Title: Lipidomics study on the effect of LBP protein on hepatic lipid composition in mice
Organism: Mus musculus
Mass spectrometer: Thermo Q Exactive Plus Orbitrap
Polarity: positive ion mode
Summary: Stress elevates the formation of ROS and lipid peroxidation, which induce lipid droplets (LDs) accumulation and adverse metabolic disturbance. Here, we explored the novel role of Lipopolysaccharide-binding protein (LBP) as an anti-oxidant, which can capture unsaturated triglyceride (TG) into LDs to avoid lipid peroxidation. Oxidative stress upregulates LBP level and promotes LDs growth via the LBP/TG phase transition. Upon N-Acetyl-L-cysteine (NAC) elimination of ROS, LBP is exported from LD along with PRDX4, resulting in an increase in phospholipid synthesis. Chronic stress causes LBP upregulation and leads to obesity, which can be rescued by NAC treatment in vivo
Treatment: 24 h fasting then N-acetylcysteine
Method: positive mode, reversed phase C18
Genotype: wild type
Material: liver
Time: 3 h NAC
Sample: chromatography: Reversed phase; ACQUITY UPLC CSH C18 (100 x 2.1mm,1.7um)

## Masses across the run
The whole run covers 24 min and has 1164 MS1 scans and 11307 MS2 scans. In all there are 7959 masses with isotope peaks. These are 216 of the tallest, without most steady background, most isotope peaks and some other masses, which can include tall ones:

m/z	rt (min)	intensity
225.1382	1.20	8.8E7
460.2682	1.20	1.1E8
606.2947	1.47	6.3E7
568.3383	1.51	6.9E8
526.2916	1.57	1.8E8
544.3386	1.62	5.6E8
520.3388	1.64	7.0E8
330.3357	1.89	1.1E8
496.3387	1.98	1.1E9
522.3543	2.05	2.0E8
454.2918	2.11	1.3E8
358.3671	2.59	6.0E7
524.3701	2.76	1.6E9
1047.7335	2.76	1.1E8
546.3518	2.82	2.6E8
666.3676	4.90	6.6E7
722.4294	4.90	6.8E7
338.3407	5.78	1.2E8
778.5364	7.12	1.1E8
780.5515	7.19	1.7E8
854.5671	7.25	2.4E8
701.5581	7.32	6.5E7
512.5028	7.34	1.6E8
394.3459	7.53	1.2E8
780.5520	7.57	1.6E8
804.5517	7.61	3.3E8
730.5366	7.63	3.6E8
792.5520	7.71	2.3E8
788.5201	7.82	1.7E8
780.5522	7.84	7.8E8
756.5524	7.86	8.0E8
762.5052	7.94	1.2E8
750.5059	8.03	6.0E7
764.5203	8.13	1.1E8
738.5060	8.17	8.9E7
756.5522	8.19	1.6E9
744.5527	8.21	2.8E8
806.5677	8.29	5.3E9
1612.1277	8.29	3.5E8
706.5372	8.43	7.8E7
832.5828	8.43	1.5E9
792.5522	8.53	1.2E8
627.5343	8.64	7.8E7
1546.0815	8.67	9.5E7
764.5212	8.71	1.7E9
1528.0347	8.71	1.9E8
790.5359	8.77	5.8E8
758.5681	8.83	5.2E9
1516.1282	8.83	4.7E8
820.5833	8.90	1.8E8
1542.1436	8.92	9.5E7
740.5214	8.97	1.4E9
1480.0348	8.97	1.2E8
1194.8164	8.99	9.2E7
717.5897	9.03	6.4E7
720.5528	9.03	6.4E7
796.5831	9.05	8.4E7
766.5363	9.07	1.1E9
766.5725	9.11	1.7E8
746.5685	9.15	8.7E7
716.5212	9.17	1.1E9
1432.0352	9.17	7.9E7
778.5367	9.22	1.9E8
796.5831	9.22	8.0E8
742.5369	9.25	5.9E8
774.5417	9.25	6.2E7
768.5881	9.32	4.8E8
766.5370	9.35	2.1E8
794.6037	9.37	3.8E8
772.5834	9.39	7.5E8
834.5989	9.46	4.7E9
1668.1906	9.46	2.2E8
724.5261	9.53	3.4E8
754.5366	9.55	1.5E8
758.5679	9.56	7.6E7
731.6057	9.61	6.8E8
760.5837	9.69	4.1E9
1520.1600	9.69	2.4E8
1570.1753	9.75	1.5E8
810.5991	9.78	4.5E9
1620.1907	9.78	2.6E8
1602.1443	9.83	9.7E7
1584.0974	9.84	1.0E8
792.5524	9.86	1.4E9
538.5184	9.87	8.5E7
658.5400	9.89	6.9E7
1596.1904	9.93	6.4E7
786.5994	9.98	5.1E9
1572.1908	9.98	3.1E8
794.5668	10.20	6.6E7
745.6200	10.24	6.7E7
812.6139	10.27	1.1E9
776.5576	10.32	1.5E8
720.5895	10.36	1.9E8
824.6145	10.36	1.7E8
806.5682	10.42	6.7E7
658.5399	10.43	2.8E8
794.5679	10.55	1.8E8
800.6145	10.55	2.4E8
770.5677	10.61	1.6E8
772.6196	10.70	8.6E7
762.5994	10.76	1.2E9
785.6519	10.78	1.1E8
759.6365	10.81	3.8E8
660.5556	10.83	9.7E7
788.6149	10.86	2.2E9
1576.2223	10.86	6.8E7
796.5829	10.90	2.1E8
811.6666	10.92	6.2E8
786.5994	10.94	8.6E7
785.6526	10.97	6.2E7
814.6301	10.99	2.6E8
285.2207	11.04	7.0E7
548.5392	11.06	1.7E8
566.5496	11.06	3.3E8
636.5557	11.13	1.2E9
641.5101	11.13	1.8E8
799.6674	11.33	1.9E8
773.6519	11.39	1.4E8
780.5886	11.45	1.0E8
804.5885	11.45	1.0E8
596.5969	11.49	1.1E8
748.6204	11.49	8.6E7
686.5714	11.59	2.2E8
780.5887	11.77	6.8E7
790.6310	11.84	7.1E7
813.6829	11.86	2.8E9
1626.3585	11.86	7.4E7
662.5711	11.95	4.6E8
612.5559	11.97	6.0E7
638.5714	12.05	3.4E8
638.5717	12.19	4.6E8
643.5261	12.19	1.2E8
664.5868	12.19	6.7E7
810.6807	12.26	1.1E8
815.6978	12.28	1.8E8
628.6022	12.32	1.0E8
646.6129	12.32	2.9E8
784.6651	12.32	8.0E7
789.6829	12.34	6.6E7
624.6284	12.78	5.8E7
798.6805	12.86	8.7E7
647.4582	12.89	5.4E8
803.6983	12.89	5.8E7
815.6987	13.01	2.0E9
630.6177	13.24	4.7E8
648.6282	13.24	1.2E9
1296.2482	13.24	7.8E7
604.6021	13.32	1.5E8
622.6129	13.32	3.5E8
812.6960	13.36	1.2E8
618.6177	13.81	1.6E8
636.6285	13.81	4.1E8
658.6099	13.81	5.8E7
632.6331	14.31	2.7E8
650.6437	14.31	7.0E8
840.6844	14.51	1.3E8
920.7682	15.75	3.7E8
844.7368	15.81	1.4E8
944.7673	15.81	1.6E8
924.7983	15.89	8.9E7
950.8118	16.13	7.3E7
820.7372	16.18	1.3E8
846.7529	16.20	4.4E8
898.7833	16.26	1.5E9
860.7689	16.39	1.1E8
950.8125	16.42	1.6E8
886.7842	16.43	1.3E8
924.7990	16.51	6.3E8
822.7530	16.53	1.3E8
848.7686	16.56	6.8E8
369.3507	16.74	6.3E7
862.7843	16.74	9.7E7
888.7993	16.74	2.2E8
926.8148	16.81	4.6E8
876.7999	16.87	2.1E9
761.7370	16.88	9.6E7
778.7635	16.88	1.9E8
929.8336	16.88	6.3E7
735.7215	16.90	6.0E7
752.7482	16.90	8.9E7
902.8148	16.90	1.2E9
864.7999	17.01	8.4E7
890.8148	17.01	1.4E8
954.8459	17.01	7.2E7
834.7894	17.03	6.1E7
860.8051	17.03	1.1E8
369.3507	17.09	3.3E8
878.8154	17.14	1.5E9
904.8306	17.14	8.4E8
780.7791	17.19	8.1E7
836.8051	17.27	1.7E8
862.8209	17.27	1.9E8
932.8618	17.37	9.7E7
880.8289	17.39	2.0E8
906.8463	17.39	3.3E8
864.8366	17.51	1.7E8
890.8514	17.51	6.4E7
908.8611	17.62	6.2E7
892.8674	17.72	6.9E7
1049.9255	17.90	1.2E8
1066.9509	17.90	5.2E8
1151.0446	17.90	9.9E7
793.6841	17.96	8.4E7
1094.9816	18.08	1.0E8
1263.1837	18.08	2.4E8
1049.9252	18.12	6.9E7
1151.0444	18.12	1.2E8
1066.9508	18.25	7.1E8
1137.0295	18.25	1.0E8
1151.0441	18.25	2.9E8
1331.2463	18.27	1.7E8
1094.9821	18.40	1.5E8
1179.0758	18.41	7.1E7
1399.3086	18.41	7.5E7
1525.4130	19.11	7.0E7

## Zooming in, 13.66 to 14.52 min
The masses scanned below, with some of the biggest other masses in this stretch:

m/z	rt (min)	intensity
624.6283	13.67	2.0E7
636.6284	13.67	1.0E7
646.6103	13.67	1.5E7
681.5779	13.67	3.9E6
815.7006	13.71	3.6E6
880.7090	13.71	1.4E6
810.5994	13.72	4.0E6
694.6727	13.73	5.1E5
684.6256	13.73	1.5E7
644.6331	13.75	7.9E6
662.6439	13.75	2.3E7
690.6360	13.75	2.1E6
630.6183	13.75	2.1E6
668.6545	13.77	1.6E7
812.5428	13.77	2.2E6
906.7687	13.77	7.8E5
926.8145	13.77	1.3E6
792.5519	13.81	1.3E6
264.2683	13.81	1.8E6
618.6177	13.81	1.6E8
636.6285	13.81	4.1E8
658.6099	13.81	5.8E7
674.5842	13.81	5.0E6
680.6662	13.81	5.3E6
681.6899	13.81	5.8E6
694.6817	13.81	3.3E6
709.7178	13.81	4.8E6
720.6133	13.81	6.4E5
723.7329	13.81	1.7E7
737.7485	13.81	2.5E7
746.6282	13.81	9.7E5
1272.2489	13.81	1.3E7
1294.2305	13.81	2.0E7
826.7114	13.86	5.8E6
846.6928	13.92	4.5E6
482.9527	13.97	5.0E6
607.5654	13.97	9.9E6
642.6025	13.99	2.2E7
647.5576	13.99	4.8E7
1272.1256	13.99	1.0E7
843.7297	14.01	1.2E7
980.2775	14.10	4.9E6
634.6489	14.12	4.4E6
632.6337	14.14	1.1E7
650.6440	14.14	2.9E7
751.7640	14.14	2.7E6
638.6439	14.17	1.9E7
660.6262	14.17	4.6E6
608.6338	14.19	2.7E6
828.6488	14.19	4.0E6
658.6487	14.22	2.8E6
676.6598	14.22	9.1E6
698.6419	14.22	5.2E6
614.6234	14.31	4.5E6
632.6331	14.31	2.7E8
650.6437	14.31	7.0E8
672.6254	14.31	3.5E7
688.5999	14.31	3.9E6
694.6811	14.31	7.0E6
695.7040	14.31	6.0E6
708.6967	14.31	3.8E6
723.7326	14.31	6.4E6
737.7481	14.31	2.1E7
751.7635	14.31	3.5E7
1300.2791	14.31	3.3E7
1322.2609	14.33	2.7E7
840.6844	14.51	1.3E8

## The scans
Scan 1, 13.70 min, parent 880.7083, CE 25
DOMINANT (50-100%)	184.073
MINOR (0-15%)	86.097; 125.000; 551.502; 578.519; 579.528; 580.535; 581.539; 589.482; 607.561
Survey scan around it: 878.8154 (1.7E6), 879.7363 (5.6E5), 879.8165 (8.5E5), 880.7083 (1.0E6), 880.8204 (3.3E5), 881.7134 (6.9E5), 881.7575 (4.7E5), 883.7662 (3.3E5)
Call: Likely the lipid PC O-44:4 (C52H98NO7P, [M+H]+). Confidence 0.90.
Peaks: 86.097 = C5H12N+; 184.073 = C5H15NO4P+

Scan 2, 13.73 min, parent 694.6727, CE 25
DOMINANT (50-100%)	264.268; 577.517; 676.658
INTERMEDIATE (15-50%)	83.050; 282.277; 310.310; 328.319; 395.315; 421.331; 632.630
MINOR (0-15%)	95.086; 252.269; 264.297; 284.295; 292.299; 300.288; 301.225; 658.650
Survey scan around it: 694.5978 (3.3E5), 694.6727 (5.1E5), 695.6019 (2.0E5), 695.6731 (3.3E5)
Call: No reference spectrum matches. Formula: undetermined. Fragments with one fitting formula: 95.086 C7H11+, 83.050 C5H7O+.

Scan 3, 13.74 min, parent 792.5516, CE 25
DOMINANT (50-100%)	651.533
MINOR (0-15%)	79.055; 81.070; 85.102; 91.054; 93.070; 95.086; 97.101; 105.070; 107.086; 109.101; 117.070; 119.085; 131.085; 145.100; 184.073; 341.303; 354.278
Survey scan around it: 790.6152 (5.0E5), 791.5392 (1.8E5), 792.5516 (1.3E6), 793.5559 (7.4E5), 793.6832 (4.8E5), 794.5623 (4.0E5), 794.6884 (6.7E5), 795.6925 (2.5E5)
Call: The ion is C45H79NO8P+.

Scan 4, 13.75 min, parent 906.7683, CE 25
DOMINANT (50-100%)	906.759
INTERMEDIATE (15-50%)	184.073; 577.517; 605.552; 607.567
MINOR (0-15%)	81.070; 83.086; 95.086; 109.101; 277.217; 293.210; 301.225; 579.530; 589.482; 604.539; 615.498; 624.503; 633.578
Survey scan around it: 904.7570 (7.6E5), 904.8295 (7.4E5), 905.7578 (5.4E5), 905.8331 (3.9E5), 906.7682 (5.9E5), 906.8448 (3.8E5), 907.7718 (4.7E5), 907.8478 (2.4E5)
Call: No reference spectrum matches. Formula: undetermined. Fragments with one fitting formula: 109.101 C8H13+, 95.086 C7H11+, 83.086 C6H11+, 81.070 C6H9+.

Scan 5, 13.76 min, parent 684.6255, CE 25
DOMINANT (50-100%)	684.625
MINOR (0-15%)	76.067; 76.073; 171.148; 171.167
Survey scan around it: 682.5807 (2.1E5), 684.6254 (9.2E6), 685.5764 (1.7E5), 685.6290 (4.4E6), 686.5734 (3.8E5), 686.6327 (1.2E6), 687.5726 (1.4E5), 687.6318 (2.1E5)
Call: The ion is C43H83NNaO3+. This ion alone may not settle the call.

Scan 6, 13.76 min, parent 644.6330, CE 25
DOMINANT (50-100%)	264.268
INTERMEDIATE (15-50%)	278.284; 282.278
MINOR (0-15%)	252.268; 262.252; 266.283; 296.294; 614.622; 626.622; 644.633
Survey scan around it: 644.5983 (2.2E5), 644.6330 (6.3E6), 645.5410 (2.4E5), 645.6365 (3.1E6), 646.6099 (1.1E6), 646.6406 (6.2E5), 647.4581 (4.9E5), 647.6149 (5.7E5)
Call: Level 3: Cer 18:1;O2/25:1 | C43H83NO3 | [M+H-H2O]+. Double-bond positions are not determined.
Peaks: 252.268 = C17H34N+; 264.268 = C18H34N+; 278.284 = C19H36N+; 626.622 = C43H80NO+ loss of H2O; 644.633 = C43H82NO2+ precursor

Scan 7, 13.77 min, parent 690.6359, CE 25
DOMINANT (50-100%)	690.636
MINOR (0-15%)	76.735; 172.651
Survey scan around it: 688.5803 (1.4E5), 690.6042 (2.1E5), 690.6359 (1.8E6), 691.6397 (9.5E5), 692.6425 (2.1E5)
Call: The ion is C42H85NNaO4+. This ion alone may not settle the call.

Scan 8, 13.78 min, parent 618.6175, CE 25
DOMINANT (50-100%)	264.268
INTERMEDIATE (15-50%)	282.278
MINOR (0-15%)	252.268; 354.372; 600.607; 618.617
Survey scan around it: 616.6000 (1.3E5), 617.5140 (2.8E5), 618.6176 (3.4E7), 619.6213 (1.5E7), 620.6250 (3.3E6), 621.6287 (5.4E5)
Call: The ion is C41H80NO2+. Confidence 1.00. Class: Sphingolipids.
Peaks: 252.268 = C17H34N+; 264.268 = C18H34N+; 618.617 = C41H80NO2+ precursor

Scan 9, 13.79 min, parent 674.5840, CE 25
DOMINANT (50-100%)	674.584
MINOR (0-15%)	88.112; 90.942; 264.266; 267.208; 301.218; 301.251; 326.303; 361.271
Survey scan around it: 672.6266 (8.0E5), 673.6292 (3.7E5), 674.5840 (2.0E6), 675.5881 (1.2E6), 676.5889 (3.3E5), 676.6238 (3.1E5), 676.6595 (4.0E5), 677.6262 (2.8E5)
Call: The ion is C41H81KNO3+. This ion alone may not settle the call.

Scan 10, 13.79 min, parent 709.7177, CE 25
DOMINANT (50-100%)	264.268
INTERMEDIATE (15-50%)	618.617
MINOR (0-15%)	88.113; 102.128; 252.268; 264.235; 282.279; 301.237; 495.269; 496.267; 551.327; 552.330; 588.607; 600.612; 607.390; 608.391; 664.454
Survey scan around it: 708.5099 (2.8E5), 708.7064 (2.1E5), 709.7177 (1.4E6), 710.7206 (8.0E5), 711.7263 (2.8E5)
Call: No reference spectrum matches. Candidate ion formulas, none certain: C45H93N2O3+ 0.34. Fragments with one fitting formula: 88.113 C5H14N+.

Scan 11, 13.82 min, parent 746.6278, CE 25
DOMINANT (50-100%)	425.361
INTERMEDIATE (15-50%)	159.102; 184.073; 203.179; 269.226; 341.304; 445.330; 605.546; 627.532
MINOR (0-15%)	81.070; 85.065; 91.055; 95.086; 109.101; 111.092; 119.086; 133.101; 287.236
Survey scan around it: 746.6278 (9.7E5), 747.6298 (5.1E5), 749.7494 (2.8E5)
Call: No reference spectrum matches. Formula: undetermined. Fragments with one fitting formula: 133.101 C10H13+, 119.086 C9H11+, 111.092 C6H11N2+, 109.101 C8H13+, 95.086 C7H11+, 91.055 C7H7+, 85.065 C5H9O+, 81.070 C6H9+.

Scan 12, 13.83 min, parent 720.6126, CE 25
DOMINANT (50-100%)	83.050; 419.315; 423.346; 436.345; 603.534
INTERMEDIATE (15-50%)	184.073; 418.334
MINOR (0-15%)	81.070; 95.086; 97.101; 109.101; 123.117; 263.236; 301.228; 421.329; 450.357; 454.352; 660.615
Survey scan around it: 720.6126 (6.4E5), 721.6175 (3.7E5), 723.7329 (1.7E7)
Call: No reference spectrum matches. Formula: undetermined. Fragments with one fitting formula: 109.101 C8H13+, 97.101 C7H13+, 95.086 C7H11+, 83.050 C5H7O+, 81.070 C6H9+.

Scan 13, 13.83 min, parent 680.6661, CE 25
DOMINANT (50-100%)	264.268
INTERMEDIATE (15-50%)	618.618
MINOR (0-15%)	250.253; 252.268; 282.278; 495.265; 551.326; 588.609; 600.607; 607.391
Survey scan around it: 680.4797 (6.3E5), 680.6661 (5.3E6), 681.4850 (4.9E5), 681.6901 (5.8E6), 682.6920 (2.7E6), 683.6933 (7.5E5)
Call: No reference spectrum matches. Candidate ion formulas, none certain: C42H86N3O3+ 0.62. Top candidate: [M+H]+ of C42H85N3O3. Assuming C42H86N3O3+: assigned product ions: 618.618 C41H80NO2+, 282.278 C18H36NO+, 264.268 C18H34N+, 252.268 C17H34N+, 250.253 C17H32N+.

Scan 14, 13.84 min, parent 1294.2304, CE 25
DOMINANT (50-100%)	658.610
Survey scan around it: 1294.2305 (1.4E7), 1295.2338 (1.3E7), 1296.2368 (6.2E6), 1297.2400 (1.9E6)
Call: Comes out with scan 9, and together they fit one molecule, C41H81NO3, as [M+K]+ there and [2M+Na]+ here. That would make the ion C82H162N2NaO6+.

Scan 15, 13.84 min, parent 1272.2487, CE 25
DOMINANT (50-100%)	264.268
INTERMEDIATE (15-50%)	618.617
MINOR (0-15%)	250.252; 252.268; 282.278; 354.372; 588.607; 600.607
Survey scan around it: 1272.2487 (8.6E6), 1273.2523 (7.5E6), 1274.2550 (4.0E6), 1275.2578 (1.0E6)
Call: Tentative composition C82H163N2O6+. Confidence 0.79.
Peaks: 250.252 = C17H32N+; 252.268 = C17H34N+; 264.268 = C18H34N+; 282.278 = C18H36NO+

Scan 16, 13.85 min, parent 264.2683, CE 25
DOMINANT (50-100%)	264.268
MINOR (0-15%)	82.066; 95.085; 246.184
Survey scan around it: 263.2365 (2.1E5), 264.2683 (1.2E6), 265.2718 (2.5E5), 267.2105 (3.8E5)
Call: The ion is C18H34N+. May be an in-source fragment. Confidence 0.93.
Peaks: 82.066 = C5H8N+; 95.085 = C7H11+; 264.268 = C18H34N+ precursor

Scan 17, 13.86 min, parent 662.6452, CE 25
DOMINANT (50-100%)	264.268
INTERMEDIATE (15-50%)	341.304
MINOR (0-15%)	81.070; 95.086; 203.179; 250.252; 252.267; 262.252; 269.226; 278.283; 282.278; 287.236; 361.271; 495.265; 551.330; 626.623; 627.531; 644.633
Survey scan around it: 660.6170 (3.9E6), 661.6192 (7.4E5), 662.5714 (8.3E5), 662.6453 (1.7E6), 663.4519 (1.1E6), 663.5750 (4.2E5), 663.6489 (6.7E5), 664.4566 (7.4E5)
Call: Comes out with scan 6, and the two masses fit one molecule, C43H83NO3, as [M+H-H2O]+ there and [M+H]+ here. Level 3: Cer 18:1;O2/25:1 | C43H83NO3 | [M+H]+. Double-bond positions are not determined.
Peaks: 250.252 = C17H32N+; 278.283 = C19H36N+; 626.623 = C43H80NO+ loss of 2 H2O; 644.633 = C43H82NO2+ loss of H2O

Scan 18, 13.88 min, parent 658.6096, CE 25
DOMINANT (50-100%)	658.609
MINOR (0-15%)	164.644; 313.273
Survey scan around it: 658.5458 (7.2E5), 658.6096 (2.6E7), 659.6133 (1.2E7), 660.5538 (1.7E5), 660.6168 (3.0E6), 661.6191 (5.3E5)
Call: Elutes with scan 9, and together they fit one molecule, C41H81NO3, as [M+K]+ there and [M+Na]+ here. The ion is then C41H81NNaO3+.

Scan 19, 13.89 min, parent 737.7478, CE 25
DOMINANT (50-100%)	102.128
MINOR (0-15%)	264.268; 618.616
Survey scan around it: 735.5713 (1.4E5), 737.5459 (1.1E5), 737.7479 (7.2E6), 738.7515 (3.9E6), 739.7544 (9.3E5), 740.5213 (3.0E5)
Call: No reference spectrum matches. Candidate ion formulas, none certain: C47H97N2O3+ 0.88. Top candidate: [M+H]+ of C47H96N2O3. Fragments with one fitting formula: 102.128 C6H16N+.

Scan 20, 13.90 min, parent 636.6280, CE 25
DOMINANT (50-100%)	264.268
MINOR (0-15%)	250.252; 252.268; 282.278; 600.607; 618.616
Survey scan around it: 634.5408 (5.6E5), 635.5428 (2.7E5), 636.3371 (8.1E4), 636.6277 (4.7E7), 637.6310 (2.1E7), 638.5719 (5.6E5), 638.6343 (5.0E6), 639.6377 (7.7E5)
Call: Comes out with scan 9, and together they fit one molecule, C41H81NO3, as [M+K]+ there and [M+H]+ here. Cer 18:1;O2/23:0, C41H81NO3, [M+H]+; ceramide by its class-specific fragments. Double-bond positions are not determined.
Peaks: 250.252 = C17H32N+

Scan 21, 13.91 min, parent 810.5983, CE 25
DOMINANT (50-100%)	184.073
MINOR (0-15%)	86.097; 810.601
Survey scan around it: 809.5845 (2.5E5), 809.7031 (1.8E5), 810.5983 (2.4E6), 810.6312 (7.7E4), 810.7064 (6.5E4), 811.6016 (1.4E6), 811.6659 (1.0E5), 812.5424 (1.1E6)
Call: Likely formula C46H84NO8P ([M+H]+, ion C46H85NO8P+). Confidence 1.00. Class: Glycerophospholipids.
Peaks: 184.073 = C5H15NO4P+; 810.601 = C46H85NO8P+ precursor

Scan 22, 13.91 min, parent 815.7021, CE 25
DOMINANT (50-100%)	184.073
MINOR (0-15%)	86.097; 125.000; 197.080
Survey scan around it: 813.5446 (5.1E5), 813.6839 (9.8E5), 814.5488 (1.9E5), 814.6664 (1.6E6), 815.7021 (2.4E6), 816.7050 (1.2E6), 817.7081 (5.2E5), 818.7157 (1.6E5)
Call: Level 3: SM 42:1;O2 | C47H95N2O6P | [M+H]+.
Peaks: 86.097 = C5H12N+; 184.073 = C5H15NO4P+

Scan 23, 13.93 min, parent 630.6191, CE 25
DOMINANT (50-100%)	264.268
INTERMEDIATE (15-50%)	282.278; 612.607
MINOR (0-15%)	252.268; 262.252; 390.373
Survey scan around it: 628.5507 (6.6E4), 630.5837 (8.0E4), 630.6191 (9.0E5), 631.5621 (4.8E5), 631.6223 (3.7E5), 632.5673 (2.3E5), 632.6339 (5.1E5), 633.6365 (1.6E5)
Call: Lipid: Cer 18:1;O2/24:1 (C42H81NO3, [M+H-H2O]+). Double-bond positions are not determined.
Peaks: 252.268 = C17H34N+; 262.252 = C18H32N+; 264.268 = C18H34N+; 282.278 = C18H36NO+; 612.607 = C42H78NO+ loss of H2O

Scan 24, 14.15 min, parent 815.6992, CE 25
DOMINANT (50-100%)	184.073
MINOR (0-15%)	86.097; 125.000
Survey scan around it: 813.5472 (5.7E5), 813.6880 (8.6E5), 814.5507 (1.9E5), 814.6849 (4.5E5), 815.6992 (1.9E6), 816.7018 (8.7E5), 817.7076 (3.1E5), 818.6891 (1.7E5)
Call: [M+H]+ of SM 42:1;O2, C47H95N2O6P. Confidence 0.92.
Peaks: 86.097 = C5H12N+; 184.073 = C5H15NO4P+

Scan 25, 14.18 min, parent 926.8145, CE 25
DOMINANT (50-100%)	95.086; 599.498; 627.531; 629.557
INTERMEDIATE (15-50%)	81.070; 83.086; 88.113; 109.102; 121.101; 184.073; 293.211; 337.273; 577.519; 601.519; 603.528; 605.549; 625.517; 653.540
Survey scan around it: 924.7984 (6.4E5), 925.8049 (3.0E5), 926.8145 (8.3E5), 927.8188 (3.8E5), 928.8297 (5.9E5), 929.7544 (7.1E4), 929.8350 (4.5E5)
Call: Formula only (level 4): ion C59H108NO6+; adduct uncertain.
Peaks: 81.070 = C6H9+; 83.086 = C6H11+; 88.113 = C5H14N+; 95.086 = C7H11+; 109.102 = C8H13+; 121.101 = C9H13+; 293.211 = C18H29O3+; 337.273 = C21H37O3+; 577.519 = C37H69O4+; 601.519 = C39H69O4+; 605.549 = C39H73O4+; 653.540 = C42H71NO4+•

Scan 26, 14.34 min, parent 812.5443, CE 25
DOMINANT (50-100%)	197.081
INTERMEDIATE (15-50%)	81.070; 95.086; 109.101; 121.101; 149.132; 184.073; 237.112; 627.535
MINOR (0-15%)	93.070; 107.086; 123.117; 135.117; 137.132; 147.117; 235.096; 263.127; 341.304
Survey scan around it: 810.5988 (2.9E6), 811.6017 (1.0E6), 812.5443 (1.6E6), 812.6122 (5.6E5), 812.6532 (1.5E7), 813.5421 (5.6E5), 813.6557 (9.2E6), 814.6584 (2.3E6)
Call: Tentatively the lipid PS 38:4 (C44H78NO10P, [M+H]+). Confidence 0.59. The spectrum may be mixed.
Peaks: 81.070 = C6H9+; 93.070 = C7H9+; 95.086 = C7H11+; 107.086 = C8H11+; 109.101 = C8H13+; 121.101 = C9H13+; 123.117 = C9H15+; 135.117 = C10H15+; 137.132 = C10H17+; 147.117 = C11H15+; 149.132 = C11H17+; 184.073 = C5H15NO4P+; 197.081 = C10H13O4+; 235.096 = C13H15O4+; 237.112 = C13H17O4+; 263.127 = C15H19O4+; 341.304 = C21H41O3+; 627.535 = C41H71O4+

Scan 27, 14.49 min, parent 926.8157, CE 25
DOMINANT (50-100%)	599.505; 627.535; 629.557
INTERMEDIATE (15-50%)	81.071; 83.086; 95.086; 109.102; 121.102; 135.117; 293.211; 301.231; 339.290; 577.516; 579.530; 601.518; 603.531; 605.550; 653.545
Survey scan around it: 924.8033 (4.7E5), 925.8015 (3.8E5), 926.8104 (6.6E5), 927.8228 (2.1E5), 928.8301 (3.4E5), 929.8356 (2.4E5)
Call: The ion is C59H108NO6+. Confidence 0.98. Class: Glycerolipids.
Peaks: 81.071 = C6H9+; 83.086 = C6H11+; 95.086 = C7H11+; 109.102 = C8H13+; 121.102 = C9H13+; 135.117 = C10H15+; 293.211 = C18H29O3+; 339.290 = C21H39O3+; 599.505 = C39H67O4+; 601.518 = C39H69O4+; 605.550 = C39H73O4+; 627.535 = C41H71O4+

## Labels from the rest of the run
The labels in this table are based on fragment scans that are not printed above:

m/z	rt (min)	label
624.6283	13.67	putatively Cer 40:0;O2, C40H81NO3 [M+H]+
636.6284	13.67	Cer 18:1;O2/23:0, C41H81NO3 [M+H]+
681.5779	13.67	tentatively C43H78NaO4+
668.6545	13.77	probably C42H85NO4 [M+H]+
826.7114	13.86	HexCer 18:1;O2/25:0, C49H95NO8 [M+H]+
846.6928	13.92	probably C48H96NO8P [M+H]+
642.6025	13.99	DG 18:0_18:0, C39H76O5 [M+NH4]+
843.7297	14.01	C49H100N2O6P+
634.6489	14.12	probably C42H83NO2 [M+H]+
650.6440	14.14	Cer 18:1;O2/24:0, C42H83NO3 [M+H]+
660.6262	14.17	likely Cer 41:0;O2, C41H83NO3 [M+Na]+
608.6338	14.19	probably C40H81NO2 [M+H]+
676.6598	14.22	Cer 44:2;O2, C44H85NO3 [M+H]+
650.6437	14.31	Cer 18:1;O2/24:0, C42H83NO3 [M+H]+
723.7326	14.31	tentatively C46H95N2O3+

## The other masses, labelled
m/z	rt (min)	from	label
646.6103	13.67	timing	probably [M+Na]+ of the molecule that gives 624.6283 (putatively Cer 40:0;O2)
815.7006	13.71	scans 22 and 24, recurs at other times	SM 42:1;O2, C47H95N2O6P [M+H]+ (perhaps background, or a peak's tail)
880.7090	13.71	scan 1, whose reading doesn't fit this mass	unknown
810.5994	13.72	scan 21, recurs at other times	probably C46H84NO8P [M+H]+ (perhaps background, or a peak's tail)
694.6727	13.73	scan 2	unknown
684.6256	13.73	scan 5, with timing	probably [M+Na]+ of the molecule that gives 662.6439 (Cer 18:1;O2/25:1)
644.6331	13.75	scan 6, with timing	probably [M+H-H2O]+ of the molecule that gives 662.6439 (Cer 18:1;O2/25:1)
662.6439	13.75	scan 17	Cer 18:1;O2/25:1, C43H83NO3 [M+H]+
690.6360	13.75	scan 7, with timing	probably [M+Na]+ of the molecule that gives 668.6545 (C42H85NO4)
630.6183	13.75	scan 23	Cer 18:1;O2/24:1, C42H81NO3 [M+H-H2O]+
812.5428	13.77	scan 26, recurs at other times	tentatively PS 38:4, C44H78NO10P [M+H]+ (the spectrum may be mixed) (perhaps background, or a peak's tail)
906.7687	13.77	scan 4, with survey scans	probably an isotope peak of 905.7593
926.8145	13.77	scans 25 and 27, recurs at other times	C59H108NO6+ (perhaps background, or a peak's tail)
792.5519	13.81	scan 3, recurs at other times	probably C45H79NO8P+ (perhaps background, or a peak's tail)
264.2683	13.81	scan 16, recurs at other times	C18H34N+ (perhaps background, or a peak's tail)
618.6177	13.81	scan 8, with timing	probably [M+H-H2O]+ of the molecule that gives 636.6285 (Cer 18:1;O2/23:0)
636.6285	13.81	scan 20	Cer 18:1;O2/23:0, C41H81NO3 [M+H]+
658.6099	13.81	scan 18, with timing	probably [M+Na]+ of the molecule that gives 636.6285 (Cer 18:1;O2/23:0)
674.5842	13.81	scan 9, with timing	probably [M+K]+ of the molecule that gives 636.6285 (Cer 18:1;O2/23:0)
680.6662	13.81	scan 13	unknown
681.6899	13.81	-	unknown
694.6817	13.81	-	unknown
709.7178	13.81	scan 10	unknown
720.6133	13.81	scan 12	unknown
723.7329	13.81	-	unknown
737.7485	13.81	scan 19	unknown
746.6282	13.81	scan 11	unknown
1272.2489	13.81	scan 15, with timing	probably [2M+H]+ of the molecule that gives 636.6285 (Cer 18:1;O2/23:0)
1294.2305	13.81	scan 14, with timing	probably [2M+Na]+ of the molecule that gives 636.6285 (Cer 18:1;O2/23:0)
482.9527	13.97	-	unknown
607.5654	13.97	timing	probably [M+H-H2O]+ of the molecule that gives 642.6025 (DG 18:0_18:0)
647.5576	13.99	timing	probably [M+Na]+ of the molecule that gives 642.6025 (DG 18:0_18:0)
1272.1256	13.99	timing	probably [2M+Na]+ of the molecule that gives 642.6025 (DG 18:0_18:0)
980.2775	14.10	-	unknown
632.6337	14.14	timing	probably [M+H-H2O]+ of the molecule that gives 650.6440 (Cer 18:1;O2/24:0)
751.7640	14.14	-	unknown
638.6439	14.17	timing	probably [M+H]+ of the molecule that gives 660.6262 (likely Cer 41:0;O2)
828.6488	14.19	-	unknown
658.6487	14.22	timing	probably [M+H-H2O]+ of the molecule that gives 676.6598 (Cer 44:2;O2)
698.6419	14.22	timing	probably [M+Na]+ of the molecule that gives 676.6598 (Cer 44:2;O2)
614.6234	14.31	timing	probably [M+H-2H2O]+ of the molecule that gives 650.6437 (Cer 18:1;O2/24:0)
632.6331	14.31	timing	probably [M+H-H2O]+ of the molecule that gives 650.6437 (Cer 18:1;O2/24:0)
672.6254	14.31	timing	probably [M+Na]+ of the molecule that gives 650.6437 (Cer 18:1;O2/24:0)
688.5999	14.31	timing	probably [M+K]+ of the molecule that gives 650.6437 (Cer 18:1;O2/24:0)
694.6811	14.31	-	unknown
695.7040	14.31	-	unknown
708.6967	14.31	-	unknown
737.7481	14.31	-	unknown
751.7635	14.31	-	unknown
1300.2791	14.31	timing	probably [2M+H]+ of the molecule that gives 650.6437 (Cer 18:1;O2/24:0)
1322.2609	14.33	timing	probably [2M+Na]+ of the molecule that gives 650.6437 (Cer 18:1;O2/24:0)
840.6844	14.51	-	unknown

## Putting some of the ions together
- At 13.67 min, 2 masses probably come from one molecule, putatively Cer 40:0;O2 (C40H81NO3): 624.6283 [M+H]+ and 646.6103 [M+Na]+.
- At 13.75 min, 3 masses probably come from one molecule, Cer 18:1;O2/25:1 (C43H83NO3): 662.6439 [M+H]+, 684.6256 [M+Na]+ and 644.6331 [M+H-H2O]+.
- At 13.77 min, 2 masses probably come from one molecule, C42H85NO4: 668.6545 [M+H]+ and 690.6360 [M+Na]+.
- At 13.81 min, 6 masses probably come from one molecule, Cer 18:1;O2/23:0 (C41H81NO3): 636.6285 [M+H]+, 658.6099 [M+Na]+, 674.5842 [M+K]+, 618.6177 [M+H-H2O]+, 1272.2489 [2M+H]+ and 1294.2305 [2M+Na]+.
- At 13.99 min, 4 masses probably come from one molecule, DG 18:0_18:0 (C39H76O5): 642.6025 [M+NH4]+, 647.5576 [M+Na]+, 607.5654 [M+H-H2O]+ and 1272.1256 [2M+Na]+.
- At 14.14 min, 2 masses probably come from one molecule, Cer 18:1;O2/24:0 (C42H83NO3): 650.6440 [M+H]+ and 632.6337 [M+H-H2O]+.
- At 14.17 min, 2 masses probably come from one molecule, likely Cer 41:0;O2 (C41H83NO3): 660.6262 [M+Na]+ and 638.6439 [M+H]+.
- At 14.22 min, 3 masses probably come from one molecule, Cer 44:2;O2 (C44H85NO3): 676.6598 [M+H]+, 698.6419 [M+Na]+ and 658.6487 [M+H-H2O]+.
- At 14.31 min, 7 masses probably come from one molecule, Cer 18:1;O2/24:0 (C42H83NO3): 650.6437 [M+H]+, 672.6254 [M+Na]+, 688.5999 [M+K]+, 632.6331 [M+H-H2O]+, 614.6234 [M+H-2H2O]+, 1300.2791 [2M+H]+ and 1322.2609 [2M+Na]+.